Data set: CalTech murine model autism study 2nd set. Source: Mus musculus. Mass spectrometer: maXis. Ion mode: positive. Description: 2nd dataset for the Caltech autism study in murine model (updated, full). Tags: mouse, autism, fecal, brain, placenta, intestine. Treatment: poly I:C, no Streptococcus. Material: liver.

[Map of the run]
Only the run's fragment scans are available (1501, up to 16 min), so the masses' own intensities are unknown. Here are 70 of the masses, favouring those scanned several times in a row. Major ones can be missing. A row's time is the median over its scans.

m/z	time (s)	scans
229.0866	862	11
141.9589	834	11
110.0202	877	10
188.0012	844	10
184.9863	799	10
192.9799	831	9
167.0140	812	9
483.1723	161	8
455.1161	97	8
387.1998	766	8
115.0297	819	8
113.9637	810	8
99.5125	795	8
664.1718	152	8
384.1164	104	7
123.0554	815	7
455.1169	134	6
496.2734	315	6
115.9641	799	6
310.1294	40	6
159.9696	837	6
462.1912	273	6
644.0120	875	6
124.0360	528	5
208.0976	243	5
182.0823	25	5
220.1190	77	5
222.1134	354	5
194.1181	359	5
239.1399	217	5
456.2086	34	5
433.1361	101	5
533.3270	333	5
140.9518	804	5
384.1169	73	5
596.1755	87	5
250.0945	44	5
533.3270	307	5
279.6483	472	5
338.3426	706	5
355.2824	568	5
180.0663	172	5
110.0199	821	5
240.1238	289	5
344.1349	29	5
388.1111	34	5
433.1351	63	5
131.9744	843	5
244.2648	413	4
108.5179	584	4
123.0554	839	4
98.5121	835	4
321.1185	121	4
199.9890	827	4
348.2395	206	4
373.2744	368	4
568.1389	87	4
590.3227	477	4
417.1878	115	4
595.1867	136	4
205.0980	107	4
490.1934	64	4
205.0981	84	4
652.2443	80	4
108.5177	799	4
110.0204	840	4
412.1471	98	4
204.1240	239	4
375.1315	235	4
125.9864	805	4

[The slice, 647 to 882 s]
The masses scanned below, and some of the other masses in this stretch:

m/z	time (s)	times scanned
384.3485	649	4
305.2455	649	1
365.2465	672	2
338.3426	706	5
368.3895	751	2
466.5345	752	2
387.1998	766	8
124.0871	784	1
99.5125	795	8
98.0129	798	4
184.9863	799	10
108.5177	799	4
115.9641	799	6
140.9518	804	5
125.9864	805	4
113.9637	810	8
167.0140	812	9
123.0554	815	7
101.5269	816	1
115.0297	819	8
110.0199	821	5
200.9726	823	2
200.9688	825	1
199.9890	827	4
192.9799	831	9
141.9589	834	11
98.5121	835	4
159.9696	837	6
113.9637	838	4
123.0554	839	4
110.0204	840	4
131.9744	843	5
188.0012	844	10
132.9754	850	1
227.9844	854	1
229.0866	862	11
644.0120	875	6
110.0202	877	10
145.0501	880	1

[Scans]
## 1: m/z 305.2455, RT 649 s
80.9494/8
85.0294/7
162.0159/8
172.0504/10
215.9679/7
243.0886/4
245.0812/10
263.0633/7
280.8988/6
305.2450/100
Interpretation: The ion is C18H34NaO2+. This ion alone may not settle the call.

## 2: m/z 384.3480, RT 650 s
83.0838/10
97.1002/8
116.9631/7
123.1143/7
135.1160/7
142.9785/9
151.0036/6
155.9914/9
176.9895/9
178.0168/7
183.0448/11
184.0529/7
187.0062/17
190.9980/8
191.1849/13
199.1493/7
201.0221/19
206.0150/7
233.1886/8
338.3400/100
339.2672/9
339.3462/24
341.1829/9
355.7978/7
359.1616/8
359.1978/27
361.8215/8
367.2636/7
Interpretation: The ion is C23H46NO3+.

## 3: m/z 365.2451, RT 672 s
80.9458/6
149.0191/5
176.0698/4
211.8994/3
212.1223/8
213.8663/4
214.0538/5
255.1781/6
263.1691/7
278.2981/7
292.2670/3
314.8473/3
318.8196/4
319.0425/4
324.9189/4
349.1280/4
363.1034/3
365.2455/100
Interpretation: The ion is C23H34NaO2+. This ion alone may not settle the call.

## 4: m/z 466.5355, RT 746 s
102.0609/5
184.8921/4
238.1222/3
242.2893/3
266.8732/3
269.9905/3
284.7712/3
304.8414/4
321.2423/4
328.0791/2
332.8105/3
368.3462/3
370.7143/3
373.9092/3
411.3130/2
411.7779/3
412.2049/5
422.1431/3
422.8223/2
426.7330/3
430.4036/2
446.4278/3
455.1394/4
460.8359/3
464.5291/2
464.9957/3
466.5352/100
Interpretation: Best ion formula, uncertain: C32H68N+.

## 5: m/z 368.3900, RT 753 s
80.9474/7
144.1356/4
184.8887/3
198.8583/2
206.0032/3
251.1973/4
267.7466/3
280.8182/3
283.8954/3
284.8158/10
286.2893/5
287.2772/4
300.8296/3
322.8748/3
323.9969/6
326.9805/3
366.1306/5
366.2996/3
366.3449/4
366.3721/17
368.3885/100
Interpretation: Best ion formula, uncertain: C24H50NO+. A better scan would help confirm this.

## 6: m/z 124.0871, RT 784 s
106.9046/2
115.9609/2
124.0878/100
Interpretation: The ion is C6H10N3+. A better scan would help confirm this.

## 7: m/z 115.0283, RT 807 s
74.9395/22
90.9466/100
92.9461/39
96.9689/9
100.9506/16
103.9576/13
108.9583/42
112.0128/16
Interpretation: Reads as inorganic or metal-containing ion.

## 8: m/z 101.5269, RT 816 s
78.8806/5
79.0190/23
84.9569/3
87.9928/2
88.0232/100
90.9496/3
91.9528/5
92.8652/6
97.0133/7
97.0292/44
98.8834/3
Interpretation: No annotation.

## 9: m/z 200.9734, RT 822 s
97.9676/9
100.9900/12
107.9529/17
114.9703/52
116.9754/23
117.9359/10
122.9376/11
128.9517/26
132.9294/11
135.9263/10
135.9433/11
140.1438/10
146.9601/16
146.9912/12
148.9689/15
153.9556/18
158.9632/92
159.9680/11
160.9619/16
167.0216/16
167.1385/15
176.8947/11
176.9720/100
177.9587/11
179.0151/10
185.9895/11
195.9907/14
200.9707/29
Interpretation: Reads as inorganic or metal-containing ion. A better scan would help confirm this.

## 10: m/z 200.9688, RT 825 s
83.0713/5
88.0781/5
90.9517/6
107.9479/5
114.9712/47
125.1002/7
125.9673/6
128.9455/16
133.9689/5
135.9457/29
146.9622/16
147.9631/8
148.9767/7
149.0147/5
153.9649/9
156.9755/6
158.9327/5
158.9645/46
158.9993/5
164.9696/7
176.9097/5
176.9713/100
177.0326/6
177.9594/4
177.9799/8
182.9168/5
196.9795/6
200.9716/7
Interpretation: Reads as inorganic or metal-containing ion.

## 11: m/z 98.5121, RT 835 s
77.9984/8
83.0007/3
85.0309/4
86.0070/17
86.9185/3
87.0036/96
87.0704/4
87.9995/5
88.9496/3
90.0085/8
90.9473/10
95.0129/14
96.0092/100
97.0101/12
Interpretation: Unknown.

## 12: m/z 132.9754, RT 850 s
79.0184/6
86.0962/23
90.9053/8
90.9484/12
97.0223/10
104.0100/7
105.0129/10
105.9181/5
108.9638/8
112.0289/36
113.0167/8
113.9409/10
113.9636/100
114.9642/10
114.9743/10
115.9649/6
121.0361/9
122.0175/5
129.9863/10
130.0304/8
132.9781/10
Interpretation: Unassigned.

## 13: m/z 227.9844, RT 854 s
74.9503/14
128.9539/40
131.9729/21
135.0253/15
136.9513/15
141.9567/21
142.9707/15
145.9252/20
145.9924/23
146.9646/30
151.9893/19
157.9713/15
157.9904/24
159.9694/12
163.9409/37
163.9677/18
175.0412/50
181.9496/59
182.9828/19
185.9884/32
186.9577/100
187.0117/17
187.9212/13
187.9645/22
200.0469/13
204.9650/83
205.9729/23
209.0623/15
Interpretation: Reads as inorganic or metal-containing ion. A better scan would help confirm this.

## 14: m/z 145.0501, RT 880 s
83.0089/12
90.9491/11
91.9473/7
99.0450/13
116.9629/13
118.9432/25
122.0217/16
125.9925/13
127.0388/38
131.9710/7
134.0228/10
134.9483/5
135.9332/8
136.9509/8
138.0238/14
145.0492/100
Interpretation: The ion is C6H9O4+.

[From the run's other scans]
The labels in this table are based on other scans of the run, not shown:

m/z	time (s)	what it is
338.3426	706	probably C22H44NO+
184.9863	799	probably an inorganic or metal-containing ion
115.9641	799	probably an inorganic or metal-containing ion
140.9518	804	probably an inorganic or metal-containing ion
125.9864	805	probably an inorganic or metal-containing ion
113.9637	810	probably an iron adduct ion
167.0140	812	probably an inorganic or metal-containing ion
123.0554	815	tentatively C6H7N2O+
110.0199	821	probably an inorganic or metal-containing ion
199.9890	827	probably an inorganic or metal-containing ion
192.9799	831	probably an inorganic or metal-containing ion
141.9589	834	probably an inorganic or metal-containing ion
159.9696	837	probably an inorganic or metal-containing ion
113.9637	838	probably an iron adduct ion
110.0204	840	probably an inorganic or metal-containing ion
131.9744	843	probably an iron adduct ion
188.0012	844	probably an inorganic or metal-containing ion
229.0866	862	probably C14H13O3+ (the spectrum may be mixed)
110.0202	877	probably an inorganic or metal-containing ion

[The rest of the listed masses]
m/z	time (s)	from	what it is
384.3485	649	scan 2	probably C23H46NO3+
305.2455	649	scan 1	probably C18H34NaO2+
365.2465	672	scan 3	probably C23H34NaO2+
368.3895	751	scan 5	tentatively C24H50NO+
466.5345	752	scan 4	tentatively C32H68N+
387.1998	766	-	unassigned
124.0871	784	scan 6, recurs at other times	probably C6H10N3+ (perhaps background, or a peak's tail)
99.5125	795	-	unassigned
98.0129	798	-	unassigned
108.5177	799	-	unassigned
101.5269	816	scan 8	unassigned
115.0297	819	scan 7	probably an inorganic or metal-containing ion
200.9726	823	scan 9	probably an inorganic or metal-containing ion
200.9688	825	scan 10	probably an inorganic or metal-containing ion
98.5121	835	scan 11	unassigned
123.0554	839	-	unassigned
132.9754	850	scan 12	unassigned
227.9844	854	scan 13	probably an inorganic or metal-containing ion
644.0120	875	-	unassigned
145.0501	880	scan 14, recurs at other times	probably C6H9O4+ (perhaps background, or a peak's tail)